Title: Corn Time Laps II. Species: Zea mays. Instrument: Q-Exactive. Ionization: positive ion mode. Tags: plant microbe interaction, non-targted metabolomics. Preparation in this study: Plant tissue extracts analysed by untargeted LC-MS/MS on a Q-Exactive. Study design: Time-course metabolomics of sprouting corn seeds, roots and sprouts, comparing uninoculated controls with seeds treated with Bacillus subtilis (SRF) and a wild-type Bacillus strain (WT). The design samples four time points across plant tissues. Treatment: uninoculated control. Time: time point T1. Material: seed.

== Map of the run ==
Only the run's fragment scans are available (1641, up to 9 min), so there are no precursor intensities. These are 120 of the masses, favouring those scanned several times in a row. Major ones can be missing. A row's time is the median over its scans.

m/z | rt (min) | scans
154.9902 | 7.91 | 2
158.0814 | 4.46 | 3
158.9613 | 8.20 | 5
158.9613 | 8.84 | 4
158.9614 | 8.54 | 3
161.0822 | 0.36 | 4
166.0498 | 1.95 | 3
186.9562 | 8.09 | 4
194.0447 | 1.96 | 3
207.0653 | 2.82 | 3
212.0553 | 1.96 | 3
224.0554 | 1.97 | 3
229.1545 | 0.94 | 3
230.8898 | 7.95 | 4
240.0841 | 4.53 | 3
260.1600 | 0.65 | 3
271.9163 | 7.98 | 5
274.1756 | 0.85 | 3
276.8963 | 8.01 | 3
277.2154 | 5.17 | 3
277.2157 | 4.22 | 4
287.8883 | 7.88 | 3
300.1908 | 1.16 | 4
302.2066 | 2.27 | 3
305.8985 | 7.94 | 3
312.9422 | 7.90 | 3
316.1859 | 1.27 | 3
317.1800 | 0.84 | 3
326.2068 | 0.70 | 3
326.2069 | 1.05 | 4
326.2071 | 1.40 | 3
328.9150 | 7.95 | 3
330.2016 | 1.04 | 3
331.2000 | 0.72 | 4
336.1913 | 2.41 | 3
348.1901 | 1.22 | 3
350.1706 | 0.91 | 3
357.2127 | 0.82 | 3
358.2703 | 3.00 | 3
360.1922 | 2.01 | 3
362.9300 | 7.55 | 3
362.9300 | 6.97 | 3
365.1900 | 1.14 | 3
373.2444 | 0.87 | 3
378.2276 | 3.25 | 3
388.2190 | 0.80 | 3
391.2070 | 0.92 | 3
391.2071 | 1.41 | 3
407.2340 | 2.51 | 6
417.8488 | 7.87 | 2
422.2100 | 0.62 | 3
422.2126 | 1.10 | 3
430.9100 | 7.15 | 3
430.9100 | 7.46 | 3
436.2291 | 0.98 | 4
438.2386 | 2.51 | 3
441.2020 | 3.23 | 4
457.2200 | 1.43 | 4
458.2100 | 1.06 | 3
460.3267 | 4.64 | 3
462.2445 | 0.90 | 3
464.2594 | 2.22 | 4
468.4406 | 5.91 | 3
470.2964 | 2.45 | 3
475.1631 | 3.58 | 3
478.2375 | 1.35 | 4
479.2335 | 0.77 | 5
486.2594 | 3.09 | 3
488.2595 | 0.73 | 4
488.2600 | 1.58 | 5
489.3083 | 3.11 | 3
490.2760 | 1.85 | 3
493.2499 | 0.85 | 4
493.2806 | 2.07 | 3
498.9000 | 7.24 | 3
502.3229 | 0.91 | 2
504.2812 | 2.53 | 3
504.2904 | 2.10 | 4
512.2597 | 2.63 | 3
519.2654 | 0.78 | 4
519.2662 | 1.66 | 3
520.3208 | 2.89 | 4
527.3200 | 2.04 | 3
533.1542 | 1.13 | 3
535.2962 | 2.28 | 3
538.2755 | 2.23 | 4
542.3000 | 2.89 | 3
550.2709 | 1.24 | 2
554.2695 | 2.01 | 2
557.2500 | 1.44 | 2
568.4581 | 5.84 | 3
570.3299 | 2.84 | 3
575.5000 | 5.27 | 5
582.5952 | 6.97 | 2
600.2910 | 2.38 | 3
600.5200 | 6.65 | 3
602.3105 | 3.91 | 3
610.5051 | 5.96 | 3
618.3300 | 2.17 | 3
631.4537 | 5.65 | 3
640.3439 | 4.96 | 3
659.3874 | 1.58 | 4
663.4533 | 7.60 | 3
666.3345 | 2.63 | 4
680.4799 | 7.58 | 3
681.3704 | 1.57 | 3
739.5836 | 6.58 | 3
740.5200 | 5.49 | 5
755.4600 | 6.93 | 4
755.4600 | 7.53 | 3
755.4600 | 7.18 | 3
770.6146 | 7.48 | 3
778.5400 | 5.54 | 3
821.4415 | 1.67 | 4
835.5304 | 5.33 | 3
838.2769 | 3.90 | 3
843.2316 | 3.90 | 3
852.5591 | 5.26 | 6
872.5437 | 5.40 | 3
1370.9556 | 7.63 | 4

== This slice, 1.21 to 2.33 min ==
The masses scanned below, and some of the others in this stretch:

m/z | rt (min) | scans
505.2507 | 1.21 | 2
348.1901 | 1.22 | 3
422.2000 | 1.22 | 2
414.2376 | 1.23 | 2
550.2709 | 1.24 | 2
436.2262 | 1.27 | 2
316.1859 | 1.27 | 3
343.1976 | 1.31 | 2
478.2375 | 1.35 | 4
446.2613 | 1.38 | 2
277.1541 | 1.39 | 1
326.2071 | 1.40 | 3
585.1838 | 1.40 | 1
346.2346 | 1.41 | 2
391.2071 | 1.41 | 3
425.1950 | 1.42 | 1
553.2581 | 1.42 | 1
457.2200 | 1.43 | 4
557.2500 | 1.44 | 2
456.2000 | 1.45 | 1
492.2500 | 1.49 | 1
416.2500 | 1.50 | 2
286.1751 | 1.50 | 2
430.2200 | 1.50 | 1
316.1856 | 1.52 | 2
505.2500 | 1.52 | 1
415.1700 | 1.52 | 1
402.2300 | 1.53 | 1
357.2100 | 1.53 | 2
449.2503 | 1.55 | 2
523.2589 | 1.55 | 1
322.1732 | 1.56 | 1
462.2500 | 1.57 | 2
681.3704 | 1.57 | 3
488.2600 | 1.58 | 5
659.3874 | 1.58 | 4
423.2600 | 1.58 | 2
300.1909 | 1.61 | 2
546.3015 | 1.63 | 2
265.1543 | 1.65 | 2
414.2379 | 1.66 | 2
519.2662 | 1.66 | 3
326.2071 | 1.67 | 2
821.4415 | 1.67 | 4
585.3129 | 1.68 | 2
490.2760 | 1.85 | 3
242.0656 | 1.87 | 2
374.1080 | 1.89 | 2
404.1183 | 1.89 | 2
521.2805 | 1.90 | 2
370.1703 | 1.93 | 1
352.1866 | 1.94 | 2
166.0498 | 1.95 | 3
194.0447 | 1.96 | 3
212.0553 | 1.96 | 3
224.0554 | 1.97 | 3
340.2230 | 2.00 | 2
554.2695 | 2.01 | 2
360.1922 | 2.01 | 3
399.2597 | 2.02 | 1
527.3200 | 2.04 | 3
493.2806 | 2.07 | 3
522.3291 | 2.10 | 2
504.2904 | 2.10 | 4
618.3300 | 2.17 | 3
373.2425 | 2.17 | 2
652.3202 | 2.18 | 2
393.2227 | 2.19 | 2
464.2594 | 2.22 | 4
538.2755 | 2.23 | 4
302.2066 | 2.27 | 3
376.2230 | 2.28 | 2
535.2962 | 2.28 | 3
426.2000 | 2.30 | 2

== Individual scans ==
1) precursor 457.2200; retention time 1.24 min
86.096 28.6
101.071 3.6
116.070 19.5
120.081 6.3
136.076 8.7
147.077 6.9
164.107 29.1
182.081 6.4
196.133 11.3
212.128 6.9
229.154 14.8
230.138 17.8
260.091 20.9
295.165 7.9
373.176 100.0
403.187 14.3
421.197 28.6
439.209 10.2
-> Ion C21H33N2O9+, likely [M+H]+ of C21H32N2O9; structure open. Class: Carboxylic acids and derivatives.
Fragment ions: 439.209 = C21H31N2O8+ loss of H2O; 421.197 = C21H29N2O7+ loss of 2 H2O; 403.187 = C21H27N2O6+ loss of 3 H2O; 373.176 = C20H25N2O5+; 295.165 = C15H23N2O4+; 230.138 = C11H20NO4+; 229.154 = C11H21N2O3+; 212.128 = C11H18NO3+; 196.133 = C11H18NO2+; 182.081 = C9H12NO3+; 164.107 = C10H14NO+; 147.077 = C5H11N2O3+; 136.076 = C8H10NO+; 120.081 = C8H10N+; 116.070 = C5H10NO2+; 86.096 = C5H12N+

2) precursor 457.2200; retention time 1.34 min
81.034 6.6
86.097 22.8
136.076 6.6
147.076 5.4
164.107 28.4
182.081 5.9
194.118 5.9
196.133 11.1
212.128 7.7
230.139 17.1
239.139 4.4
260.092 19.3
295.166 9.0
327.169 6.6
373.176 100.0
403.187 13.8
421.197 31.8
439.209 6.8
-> Ion C21H33N2O9+, likely [M+H]+ of C21H32N2O9; structure open. Class: Carboxylic acids and derivatives.
Fragment ions: 439.209 = C21H31N2O8+ loss of H2O; 421.197 = C21H29N2O7+ loss of 2 H2O; 403.187 = C21H27N2O6+ loss of 3 H2O; 373.176 = C20H25N2O5+; 327.169 = C19H23N2O3+; 295.166 = C15H23N2O4+; 239.139 = C12H19N2O3+; 230.139 = C11H20NO4+; 212.128 = C11H18NO3+; 196.133 = C11H18NO2+; 194.118 = C11H16NO2+; 182.081 = C9H12NO3+; 164.107 = C10H14NO+; 147.076 = C5H11N2O3+; 136.076 = C8H10NO+; 86.097 = C5H12N+; 81.034 = C5H5O+

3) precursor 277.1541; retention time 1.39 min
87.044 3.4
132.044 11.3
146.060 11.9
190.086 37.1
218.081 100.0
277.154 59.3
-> Ion C15H21N2O3+, likely [M]+ of C15H21N2O3; structure open.
Structure candidates for C15H21N2O3 [M]+, most likely first: C[N+](C)(C)CCOC(=O)CC1C(=O)Nc2ccccc21 (in silico) (0.13); none of these (0.87)
Fragment ions: 277.154 = precursor; 218.081 = C12H12NO3+ loss of C3H9N; 190.086 = C11H12NO2+ loss of C4H9NO; 146.060 = C9H8NO+; 132.044 = C8H6NO+

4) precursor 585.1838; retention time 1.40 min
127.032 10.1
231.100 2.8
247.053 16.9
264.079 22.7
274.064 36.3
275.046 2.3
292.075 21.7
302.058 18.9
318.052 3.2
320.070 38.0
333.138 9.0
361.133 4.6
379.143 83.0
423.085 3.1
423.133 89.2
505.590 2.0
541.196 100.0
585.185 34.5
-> Precursor loses CO2 to 541.196, C6H10O5 to 423.133.

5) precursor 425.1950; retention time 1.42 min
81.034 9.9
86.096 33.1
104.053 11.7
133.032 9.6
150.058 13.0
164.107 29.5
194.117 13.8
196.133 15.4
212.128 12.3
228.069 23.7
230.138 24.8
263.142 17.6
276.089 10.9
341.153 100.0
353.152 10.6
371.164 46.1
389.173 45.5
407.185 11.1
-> Ion formula probably C17H33N2O8S+.
Fragment ions: 407.185 = C17H31N2O7S+ loss of H2O; 389.173 = C17H29N2O6S+ loss of 2 H2O; 371.164 = C17H27N2O5S+ loss of 3 H2O; 353.152 = C17H25N2O4S+; 341.153 = C16H25N2O4S+; 276.089 = C11H18NO5S+; 263.142 = C11H23N2O3S+; 230.138 = C11H20NO4+; 228.069 = C10H14NO3S+; 212.128 = C11H18NO3+; 196.133 = C11H18NO2+; 194.117 = C11H16NO2+; 164.107 = C10H14NO+; 150.058 = C5H12NO2S+; 133.032 = C5H9O2S+; 104.053 = C4H10NS+; 86.096 = C5H12N+; 81.034 = C5H5O+

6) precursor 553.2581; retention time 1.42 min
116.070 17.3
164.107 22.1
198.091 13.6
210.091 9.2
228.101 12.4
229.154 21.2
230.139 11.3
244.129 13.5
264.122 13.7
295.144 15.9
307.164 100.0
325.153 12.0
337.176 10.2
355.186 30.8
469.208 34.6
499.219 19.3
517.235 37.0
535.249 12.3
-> Precursor loses H2O to 535.249, C12H20O10 to 229.154. Fragments with one fitting formula: 164.107 C10H14NO+, 116.070 C5H10NO2+.

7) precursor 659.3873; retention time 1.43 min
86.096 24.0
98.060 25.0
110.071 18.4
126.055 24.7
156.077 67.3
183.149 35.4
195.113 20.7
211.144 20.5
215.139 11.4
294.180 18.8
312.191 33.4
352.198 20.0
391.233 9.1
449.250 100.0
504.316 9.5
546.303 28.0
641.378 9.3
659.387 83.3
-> Ion C32H51N8O7+, likely [M+H]+ of C32H50N8O7; structure open.
Structure candidates for C32H50N8O7 [M+H]+, most likely first: CC(C)CC(N)C(=O)N1CCCC1C(=O)N1CCCC1C(=O)N1CCCC1C(=O)NC(C(=O)NC(Cc1cnc[nH]1)C(=O)O)C(C)C (in silico) (0.08); CCC(C)C(N)C(=O)N1CCCC1C(=O)N1CCCC1C(=O)N1CCCC1C(=O)NC(C(=O)NC(Cc1cnc[nH]1)C(=O)O)C(C)C (in silico) (0.04); none of these (0.88)
Fragment ions: 659.387 = precursor; 641.378 = C32H49N8O6+ loss of H2O; 546.303 = C26H40N7O6+; 449.250 = C21H33N6O5+; 352.198 = C16H26N5O4+; 294.180 = C15H24N3O3+; 215.139 = C10H19N2O3+; 211.144 = C11H19N2O2+; 195.113 = C10H15N2O2+; 183.149 = C10H19N2O+; 156.077 = C6H10N3O2+; 126.055 = C6H8NO2+; 110.071 = C5H8N3+; 98.060 = C5H8NO+; 86.096 = C5H12N+

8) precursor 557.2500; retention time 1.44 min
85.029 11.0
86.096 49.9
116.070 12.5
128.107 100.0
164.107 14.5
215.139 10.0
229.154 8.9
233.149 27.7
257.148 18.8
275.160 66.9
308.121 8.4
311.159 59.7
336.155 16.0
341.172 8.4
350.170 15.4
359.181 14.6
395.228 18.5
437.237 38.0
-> Fragments with one fitting formula: 116.070 C5H10NO2+, 86.096 C5H12N+, 85.029 C4H5O2+. Possible markers: 86.096 (leucine or isoleucine immonium).

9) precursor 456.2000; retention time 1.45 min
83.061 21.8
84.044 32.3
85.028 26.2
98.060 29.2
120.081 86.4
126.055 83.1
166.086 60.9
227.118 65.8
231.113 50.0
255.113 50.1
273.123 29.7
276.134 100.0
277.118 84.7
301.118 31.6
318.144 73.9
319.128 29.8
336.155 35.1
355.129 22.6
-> Fragments with one fitting formula: 120.081 C8H10N+, 85.028 C4H5O2+, 84.044 C4H6NO+, 83.061 C4H7N2+. Possible markers: 120.081 (phenylalanine immonium), 84.044 (glutamate or glutamine fragment).

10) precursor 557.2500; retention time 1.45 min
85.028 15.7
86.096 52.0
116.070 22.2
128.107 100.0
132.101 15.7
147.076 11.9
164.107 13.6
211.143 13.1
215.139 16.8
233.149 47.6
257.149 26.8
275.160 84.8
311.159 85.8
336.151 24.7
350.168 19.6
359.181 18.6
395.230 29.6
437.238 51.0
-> Fragments with one fitting formula: 147.076 C5H11N2O3+, 116.070 C5H10NO2+, 86.096 C5H12N+, 85.028 C4H5O2+. Possible markers: 86.096 (leucine or isoleucine immonium).

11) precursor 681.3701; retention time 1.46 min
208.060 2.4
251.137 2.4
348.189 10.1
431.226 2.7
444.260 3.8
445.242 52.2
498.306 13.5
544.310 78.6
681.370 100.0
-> Comes out with scan 7, and the two masses fit one molecule, C32H50N8O7, as [M+H]+ there and [M+Na]+ here. So this ion is probably C32H50N8NaO7+.
Structure candidates for C32H50N8O7 [M+Na]+, most likely first: CCC(C)C(N)C(=O)N1CCCC1C(=O)N1CCCC1C(=O)N1CCCC1C(=O)NC(C(=O)NC(Cc1cnc[nH]1)C(=O)O)C(C)C (in silico) (0.08); CC(C)CC(N)C(=O)N1CCCC1C(=O)N1CCCC1C(=O)N1CCCC1C(=O)NC(C(=O)NC(Cc1cnc[nH]1)C(=O)O)C(C)C (in silico) (0.06); none of these (0.86)

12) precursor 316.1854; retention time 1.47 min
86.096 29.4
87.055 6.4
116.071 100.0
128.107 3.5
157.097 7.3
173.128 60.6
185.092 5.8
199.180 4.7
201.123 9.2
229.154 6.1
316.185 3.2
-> Ion C14H26N3O5+, likely [M+H]+ of C14H25N3O5; structure open. Class: Carboxylic acids and derivatives.
Structure candidates for C14H25N3O5 [M+H]+, most likely first: Ser-Ile-Pro, CCC(C)C(NC(=O)C(N)CO)C(=O)N1CCCC1C(=O)O (0.17); Ser-Leu-Pro, CC(C)CC(NC(=O)C(N)CO)C(=O)N1CCCC1C(=O)O (0.05); Ile-Ser-Pro, CCC(C)C(N)C(=O)NC(CO)C(=O)N1CCCC1C(=O)O (0.05); none of these (0.73)
Fragment ions: 316.185 = precursor; 229.154 = C11H21N2O3+ loss of C3H5NO2; 201.123 = C9H17N2O3+; 199.180 = C11H23N2O+; 185.092 = C8H13N2O3+; 173.128 = C8H17N2O2+; 157.097 = C7H13N2O2+; 116.071 = C5H10NO2+; 87.055 = C3H7N2O+; 86.096 = C5H12N+

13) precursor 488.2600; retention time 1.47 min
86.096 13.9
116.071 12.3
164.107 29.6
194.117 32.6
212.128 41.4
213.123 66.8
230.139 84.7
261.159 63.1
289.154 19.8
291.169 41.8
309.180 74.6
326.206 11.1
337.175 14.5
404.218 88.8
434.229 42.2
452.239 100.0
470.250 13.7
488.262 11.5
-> Ion C22H38N3O9+, likely [M+H]+ of C22H37N3O9; structure open.
Structure candidates for C22H37N3O9 [M+H]+, most likely first: CC(C)CC(NCC(=O)C(O)C(O)C(O)CO)C(=O)N1CCCC1C(=O)N1CCCC1C(=O)O (in silico) (0.09); CCC(C)C(NCC(=O)C(O)C(O)C(O)CO)C(=O)N1CCCC1C(=O)N1CCCC1C(=O)O (in silico) (0.05); none of these (0.86)
Fragment ions: 488.262 = precursor; 470.250 = C22H36N3O8+ loss of H2O; 452.239 = C22H34N3O7+ loss of 2 H2O; 434.229 = C22H32N3O6+ loss of 3 H2O; 404.218 = C21H30N3O5+; 337.175 = C17H25N2O5+; 326.206 = C16H28N3O4+; 309.180 = C16H25N2O4+; 291.169 = C16H23N2O3+; 261.159 = C15H21N2O2+; 230.139 = C11H20NO4+; 213.123 = C10H17N2O3+; 212.128 = C11H18NO3+; 194.117 = C11H16NO2+; 164.107 = C10H14NO+; 116.071 = C5H10NO2+; 86.096 = C5H12N+

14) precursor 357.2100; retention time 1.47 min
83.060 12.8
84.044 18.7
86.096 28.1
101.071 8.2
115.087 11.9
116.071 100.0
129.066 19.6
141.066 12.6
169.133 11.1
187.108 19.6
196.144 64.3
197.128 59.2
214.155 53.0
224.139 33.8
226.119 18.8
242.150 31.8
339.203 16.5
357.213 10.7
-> Ion C16H29N4O5+, likely [M+H]+ of C16H28N4O5; structure open.
Fragment ions: 357.213 = precursor; 339.203 = C16H27N4O4+ loss of H2O; 242.150 = C11H20N3O3+; 226.119 = C10H16N3O3+; 224.139 = C11H18N3O2+; 214.155 = C10H20N3O2+; 197.128 = C10H17N2O2+; 196.144 = C10H18N3O+; 187.108 = C8H15N2O3+; 169.133 = C9H17N2O+; 141.066 = C6H9N2O2+; 129.066 = C5H9N2O2+; 116.071 = C5H10NO2+; 115.087 = C5H11N2O+; 101.071 = C4H9N2O+; 86.096 = C5H12N+; 84.044 = C4H6NO+; 83.060 = C4H7N2+

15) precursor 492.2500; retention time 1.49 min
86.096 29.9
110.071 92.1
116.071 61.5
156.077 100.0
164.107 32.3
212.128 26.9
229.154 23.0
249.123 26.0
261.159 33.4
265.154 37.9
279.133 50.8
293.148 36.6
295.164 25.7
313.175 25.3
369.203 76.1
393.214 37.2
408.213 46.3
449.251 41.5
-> Ion formula probably C28H34N3O5+. This ion alone may not settle the call.
Fragment ions: 369.203 = C21H27N3O3+•; 313.175 = C15H25N2O5+; 295.164 = C15H23N2O4+; 293.148 = C15H21N2O4+; 279.133 = C14H19N2O4+; 265.154 = C14H21N2O3+; 261.159 = C15H21N2O2+; 249.123 = C13H17N2O3+; 229.154 = C11H21N2O3+; 212.128 = C11H18NO3+; 164.107 = C10H14NO+; 156.077 = C6H10N3O2+; 116.071 = C5H10NO2+; 110.071 = C5H8N3+; 86.096 = C5H12N+

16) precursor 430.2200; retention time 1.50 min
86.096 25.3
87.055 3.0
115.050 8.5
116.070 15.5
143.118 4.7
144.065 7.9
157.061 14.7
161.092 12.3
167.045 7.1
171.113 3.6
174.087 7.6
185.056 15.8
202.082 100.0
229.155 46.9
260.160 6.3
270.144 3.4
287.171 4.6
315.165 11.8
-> Fragments with one fitting formula: 161.092 C6H13N2O3+, 157.061 C6H9N2O3+, 144.065 C6H10NO3+, 116.070 C5H10NO2+, 115.050 C4H7N2O2+, 86.096 C5H12N+.

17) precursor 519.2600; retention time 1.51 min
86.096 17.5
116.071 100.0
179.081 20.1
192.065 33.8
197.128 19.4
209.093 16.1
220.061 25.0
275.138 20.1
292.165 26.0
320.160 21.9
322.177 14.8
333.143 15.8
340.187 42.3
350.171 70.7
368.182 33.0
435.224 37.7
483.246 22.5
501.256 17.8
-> Fragments with one fitting formula: 116.071 C5H10NO2+, 86.096 C5H12N+. Possible markers: 86.096 (leucine or isoleucine immonium).

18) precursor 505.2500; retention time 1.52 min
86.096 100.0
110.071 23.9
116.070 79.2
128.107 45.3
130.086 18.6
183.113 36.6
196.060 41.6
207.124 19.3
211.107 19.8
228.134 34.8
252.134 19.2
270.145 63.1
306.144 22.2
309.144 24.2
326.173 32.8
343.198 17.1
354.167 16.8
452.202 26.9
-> Ion C21H37N4O10+, likely [M+H]+ of C21H36N4O10; structure open. Class: Carboxylic acids and derivatives.
Fragment ions: 452.202 = C21H30N3O8+ loss of 2 H2O + NH3; 354.167 = C16H24N3O6+; 343.198 = C15H27N4O5+; 309.144 = C15H21N2O5+; 306.144 = C17H22O5+•; 270.145 = C12H20N3O4+; 252.134 = C12H18N3O3+; 228.134 = C10H18N3O3+; 211.107 = C10H15N2O3+; 196.060 = C9H10NO4+; 183.113 = C9H15N2O2+; 130.086 = C6H12NO2+; 128.107 = C7H14NO+; 116.070 = C5H10NO2+; 110.071 = C5H8N3+; 86.096 = C5H12N+

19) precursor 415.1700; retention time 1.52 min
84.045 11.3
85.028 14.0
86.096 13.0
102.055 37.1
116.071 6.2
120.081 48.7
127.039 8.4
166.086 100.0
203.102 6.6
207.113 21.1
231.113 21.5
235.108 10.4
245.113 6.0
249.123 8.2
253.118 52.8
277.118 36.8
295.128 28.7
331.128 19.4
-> Ion C18H27N2O9+, likely [M+H]+ of C18H26N2O9; structure open.
Fragment ions: 331.128 = C17H19N2O5+; 295.128 = C14H19N2O5+; 277.118 = C14H17N2O4+; 253.118 = C12H17N2O4+; 249.123 = C13H17N2O3+; 245.113 = C10H17N2O5+; 235.108 = C12H15N2O3+; 231.113 = C13H15N2O2+; 207.113 = C11H15N2O2+; 203.102 = C8H15N2O4+; 166.086 = C9H12NO2+; 127.039 = C6H7O3+; 120.081 = C8H10N+; 116.071 = C5H10NO2+; 102.055 = C4H8NO2+; 86.096 = C5H12N+; 85.028 = C4H5O2+; 84.045 = C4H6NO+

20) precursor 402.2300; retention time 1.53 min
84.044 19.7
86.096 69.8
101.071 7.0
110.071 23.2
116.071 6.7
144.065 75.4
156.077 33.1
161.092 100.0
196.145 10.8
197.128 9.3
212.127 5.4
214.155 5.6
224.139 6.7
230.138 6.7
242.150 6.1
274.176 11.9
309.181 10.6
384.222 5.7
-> Fragments with one fitting formula: 161.092 C6H13N2O3+, 144.065 C6H10NO3+, 116.071 C5H10NO2+, 101.071 C4H9N2O+, 86.096 C5H12N+, 84.044 C4H6NO+. Possible markers: 86.096 (leucine or isoleucine immonium), 84.044 (glutamate or glutamine fragment).

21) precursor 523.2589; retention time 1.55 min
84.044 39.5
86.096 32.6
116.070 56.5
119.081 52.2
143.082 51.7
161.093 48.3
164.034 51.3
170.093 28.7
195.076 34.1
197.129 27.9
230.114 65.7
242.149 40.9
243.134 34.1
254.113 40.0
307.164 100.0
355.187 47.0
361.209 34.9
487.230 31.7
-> Ion formula probably C21H39N4O11+. This scan alone may not settle the call.
Fragment ions: 361.209 = C15H29N4O6+; 355.187 = C17H27N2O6+; 254.113 = C11H16N3O4+; 243.134 = C11H19N2O4+; 242.149 = C11H20N3O3+; 230.114 = C9H16N3O4+; 197.129 = C10H17N2O2+; 195.076 = C9H11N2O3+; 170.093 = C7H12N3O2+; 164.034 = C8H6NO3+; 161.093 = C6H13N2O3+; 143.082 = C6H11N2O2+; 119.081 = C4H11N2O2+; 116.070 = C5H10NO2+; 86.096 = C5H12N+; 84.044 = C4H6NO+

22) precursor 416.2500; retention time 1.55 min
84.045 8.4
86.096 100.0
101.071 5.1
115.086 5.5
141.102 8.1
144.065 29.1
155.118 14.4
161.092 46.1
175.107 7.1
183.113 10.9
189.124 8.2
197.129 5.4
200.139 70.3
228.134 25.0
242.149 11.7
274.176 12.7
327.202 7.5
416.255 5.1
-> Ion formula probably C18H34N5O6+.
Fragment ions: 416.255 = precursor; 327.202 = C15H27N4O4+ loss of C3H7NO2; 274.176 = C12H24N3O4+; 242.149 = C11H20N3O3+; 228.134 = C10H18N3O3+; 200.139 = C9H18N3O2+; 197.129 = C10H17N2O2+; 189.124 = C8H17N2O3+; 183.113 = C9H15N2O2+; 175.107 = C7H15N2O3+; 161.092 = C6H13N2O3+; 155.118 = C8H15N2O+; 144.065 = C6H10NO3+; 141.102 = C7H13N2O+; 115.086 = C5H11N2O+; 101.071 = C4H9N2O+; 86.096 = C5H12N+; 84.045 = C4H6NO+

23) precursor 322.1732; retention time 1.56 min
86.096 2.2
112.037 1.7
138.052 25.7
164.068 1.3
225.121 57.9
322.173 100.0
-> Ion C14H25N3NaO4+, likely [M+Na]+ of C14H25N3O4; structure open.
Structure candidates for C14H25N3O4 [M+Na]+, most likely first: Ala-Leu-Pro, CC(C)CC(NC(=O)C(C)N)C(=O)N1CCCC1C(=O)O (0.07); Ala-Ile-Pro, CCC(C)C(NC(=O)C(C)N)C(=O)N1CCCC1C(=O)O (0.05); none of these (0.88)
Fragment ions: 322.173 = precursor; 225.121 = C9H18N2NaO3+ loss of C5H7NO; 138.052 = C5H9NNaO2+

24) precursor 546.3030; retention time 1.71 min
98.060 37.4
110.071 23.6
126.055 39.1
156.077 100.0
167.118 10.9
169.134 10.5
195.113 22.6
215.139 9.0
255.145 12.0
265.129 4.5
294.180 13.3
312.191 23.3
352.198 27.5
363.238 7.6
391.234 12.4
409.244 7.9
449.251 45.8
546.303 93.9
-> Ion C26H40N7O6+, likely [M+H]+ of C26H39N7O6; structure open. Class: Polypeptides.
Structure candidates for C26H39N7O6 [M+H]+, most likely first: CC(C)C(NC(=O)C1CCCN1C(=O)C1CCCN1C(=O)C1CCCN1)C(=O)NC(Cc1cnc[nH]1)C(=O)O (in silico) (0.22); none of these (0.78)
Fragment ions: 546.303 = precursor; 449.251 = C21H33N6O5+ loss of C5H7NO; 409.244 = C20H33N4O5+; 391.234 = C20H31N4O4+; 352.198 = C16H26N5O4+; 265.129 = C12H17N4O3+; 255.145 = C11H19N4O3+; 215.139 = C10H19N2O3+; 195.113 = C10H15N2O2+; 169.134 = C9H17N2O+; 167.118 = C9H15N2O+; 156.077 = C6H10N3O2+; 126.055 = C6H8NO2+; 110.071 = C5H8N3+; 98.060 = C5H8NO+

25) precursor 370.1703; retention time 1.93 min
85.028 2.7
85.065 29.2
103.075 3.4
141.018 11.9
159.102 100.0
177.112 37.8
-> Ion C14H28NO10+, likely [M+NH4]+ of C14H24O10; structure open.
Fragment ions: 177.112 = C8H17O4+; 159.102 = C8H15O3+; 141.018 = C6H5O4+; 85.065 = C5H9O+

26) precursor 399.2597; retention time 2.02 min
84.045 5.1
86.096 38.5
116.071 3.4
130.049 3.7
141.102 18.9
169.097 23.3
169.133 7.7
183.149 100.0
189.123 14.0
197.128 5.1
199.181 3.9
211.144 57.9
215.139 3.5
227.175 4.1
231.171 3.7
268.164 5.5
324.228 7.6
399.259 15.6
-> Ion C19H35N4O5+, likely [M+H]+ of C19H34N4O5; structure open. Class: Polypeptides.
Fragment ions: 399.259 = precursor; 324.228 = C17H30N3O3+ loss of C2H5NO2; 268.164 = C13H22N3O3+; 227.175 = C12H23N2O2+; 211.144 = C11H19N2O2+; 197.128 = C10H17N2O2+; 189.123 = C8H17N2O3+; 183.149 = C10H19N2O+; 169.133 = C9H17N2O+; 169.097 = C8H13N2O2+; 141.102 = C7H13N2O+; 86.096 = C5H12N+; 84.045 = C4H6NO+

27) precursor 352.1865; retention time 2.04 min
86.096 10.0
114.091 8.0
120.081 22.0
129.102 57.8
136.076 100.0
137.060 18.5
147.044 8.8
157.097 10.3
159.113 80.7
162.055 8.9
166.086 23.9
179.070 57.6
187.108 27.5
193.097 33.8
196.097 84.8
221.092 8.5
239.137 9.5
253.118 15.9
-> Ion C17H26N3O5+, likely [M+H]+ of C17H25N3O5; structure open.
Fragment ions: 253.118 = C12H17N2O4+ loss of C5H9NO; 221.092 = C11H13N2O3+; 196.097 = C10H14NO3+; 193.097 = C10H13N2O2+; 187.108 = C8H15N2O3+; 179.070 = C10H11O3+; 166.086 = C9H12NO2+; 162.055 = C9H8NO2+; 159.113 = C7H15N2O2+; 157.097 = C7H13N2O2+; 147.044 = C9H7O2+; 137.060 = C8H9O2+; 136.076 = C8H10NO+; 129.102 = C6H13N2O+; 120.081 = C8H10N+; 114.091 = C6H12NO+; 86.096 = C5H12N+

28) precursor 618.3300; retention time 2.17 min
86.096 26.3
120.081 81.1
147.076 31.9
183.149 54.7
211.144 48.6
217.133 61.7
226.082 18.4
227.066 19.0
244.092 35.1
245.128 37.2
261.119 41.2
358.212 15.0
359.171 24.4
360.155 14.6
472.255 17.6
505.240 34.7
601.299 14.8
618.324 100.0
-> Fragments with one fitting formula: 147.076 C5H11N2O3+, 120.081 C8H10N+, 86.096 C5H12N+. Possible markers: 120.081 (phenylalanine immonium), 86.096 (leucine or isoleucine immonium).

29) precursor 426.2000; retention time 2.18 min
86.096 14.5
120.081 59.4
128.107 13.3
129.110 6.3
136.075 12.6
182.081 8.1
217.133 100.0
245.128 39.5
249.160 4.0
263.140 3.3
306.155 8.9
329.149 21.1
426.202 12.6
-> Likely Pro-Phe-Tyr, O=C(O)C(Cc1ccc(O)cc1)NC(=O)C(Cc1ccccc1)NC(=O)C1CCCN1 or a close isomer (C23H27N3O5, [M+H]+).
Fragment ions: 426.202 = precursor; 329.149 = C18H21N2O4+ loss of C5H7NO; 249.160 = C14H21N2O2+; 245.128 = C14H17N2O2+; 217.133 = C13H17N2O+; 182.081 = C9H12NO3+; 136.075 = C8H10NO+; 128.107 = C7H14NO+; 120.081 = C8H10N+; 86.096 = C5H12N+

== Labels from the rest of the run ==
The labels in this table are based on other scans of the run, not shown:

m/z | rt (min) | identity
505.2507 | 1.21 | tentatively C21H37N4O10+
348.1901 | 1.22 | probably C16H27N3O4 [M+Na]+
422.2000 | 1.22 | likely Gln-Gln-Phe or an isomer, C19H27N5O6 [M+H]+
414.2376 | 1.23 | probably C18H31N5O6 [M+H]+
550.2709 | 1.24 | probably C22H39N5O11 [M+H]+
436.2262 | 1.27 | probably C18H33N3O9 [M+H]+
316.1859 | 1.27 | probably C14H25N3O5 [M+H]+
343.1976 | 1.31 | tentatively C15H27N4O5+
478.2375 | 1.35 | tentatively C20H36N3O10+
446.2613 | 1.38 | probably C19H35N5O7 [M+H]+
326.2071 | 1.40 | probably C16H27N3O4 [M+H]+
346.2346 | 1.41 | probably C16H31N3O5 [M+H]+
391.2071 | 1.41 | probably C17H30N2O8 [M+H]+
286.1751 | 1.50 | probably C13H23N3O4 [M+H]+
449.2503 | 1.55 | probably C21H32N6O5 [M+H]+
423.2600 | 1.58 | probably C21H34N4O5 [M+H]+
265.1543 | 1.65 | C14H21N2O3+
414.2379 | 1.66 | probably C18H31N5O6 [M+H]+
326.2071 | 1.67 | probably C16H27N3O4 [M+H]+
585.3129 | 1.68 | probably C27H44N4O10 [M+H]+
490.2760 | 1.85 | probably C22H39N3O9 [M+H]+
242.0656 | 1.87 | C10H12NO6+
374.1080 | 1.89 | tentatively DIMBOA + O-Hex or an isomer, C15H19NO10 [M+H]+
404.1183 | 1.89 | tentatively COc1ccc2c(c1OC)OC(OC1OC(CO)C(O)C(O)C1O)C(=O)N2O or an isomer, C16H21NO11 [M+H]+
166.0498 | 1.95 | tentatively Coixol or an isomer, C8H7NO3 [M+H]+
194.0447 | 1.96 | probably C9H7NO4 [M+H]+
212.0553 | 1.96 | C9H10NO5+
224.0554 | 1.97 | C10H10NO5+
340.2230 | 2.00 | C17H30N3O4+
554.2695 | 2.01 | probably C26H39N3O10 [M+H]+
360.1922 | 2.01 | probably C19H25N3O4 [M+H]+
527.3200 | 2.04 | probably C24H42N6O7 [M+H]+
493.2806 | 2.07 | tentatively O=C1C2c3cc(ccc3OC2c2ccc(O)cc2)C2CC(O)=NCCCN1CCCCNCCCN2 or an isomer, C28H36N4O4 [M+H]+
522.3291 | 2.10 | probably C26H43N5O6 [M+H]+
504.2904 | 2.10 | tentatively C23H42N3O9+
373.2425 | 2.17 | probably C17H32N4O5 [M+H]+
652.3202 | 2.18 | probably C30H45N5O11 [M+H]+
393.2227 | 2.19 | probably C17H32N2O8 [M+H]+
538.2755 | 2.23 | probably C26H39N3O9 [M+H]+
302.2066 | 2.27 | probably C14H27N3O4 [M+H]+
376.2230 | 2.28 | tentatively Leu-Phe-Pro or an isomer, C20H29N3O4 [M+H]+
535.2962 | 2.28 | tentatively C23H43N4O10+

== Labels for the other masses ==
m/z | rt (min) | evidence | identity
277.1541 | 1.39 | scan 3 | probably C15H21N2O3 [M]+
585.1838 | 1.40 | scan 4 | unassigned
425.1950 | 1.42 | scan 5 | tentatively C17H33N2O8S+
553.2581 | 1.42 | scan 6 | unassigned
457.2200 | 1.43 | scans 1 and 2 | probably C21H32N2O9 [M+H]+
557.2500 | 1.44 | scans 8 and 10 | unassigned
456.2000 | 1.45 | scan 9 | unassigned
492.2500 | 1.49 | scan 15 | tentatively C28H34N3O5+
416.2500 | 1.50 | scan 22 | tentatively C18H34N5O6+
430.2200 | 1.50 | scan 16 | unassigned
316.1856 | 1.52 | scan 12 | probably C14H25N3O5 [M+H]+
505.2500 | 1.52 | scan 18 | probably C21H36N4O10 [M+H]+
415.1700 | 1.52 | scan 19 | probably C18H26N2O9 [M+H]+
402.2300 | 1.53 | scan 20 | unassigned
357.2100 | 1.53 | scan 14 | probably C16H28N4O5 [M+H]+
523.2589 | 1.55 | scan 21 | tentatively C21H39N4O11+
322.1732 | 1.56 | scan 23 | probably C14H25N3O4 [M+Na]+
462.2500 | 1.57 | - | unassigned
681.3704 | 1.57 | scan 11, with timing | probably [M+Na]+ of the molecule that gives 659.3874 (C32H50N8O7)
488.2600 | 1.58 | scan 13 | probably C22H37N3O9 [M+H]+
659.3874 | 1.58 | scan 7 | probably C32H50N8O7 [M+H]+
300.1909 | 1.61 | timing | probably [M+H]+ of the molecule that gives 322.1732 (C14H25N3O4)
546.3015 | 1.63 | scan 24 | probably C26H39N7O6 [M+H]+
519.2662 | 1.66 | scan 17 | unassigned
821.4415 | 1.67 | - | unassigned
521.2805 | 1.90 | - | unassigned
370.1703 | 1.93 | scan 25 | probably C14H24O10 [M+NH4]+
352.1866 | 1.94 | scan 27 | probably C17H25N3O5 [M+H]+
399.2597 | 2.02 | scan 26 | probably C19H34N4O5 [M+H]+
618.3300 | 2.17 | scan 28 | unassigned
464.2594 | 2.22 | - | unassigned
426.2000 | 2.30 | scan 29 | likely Pro-Phe-Tyr or an isomer, C23H27N3O5 [M+H]+

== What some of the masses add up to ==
- At 1.56 min, 2 masses probably come from one molecule, C14H25N3O4: 322.1732 [M+Na]+ and 300.1909 [M+H]+.
- At 1.58 min, 2 masses probably come from one molecule, C32H50N8O7: 659.3874 [M+H]+ and 681.3704 [M+Na]+.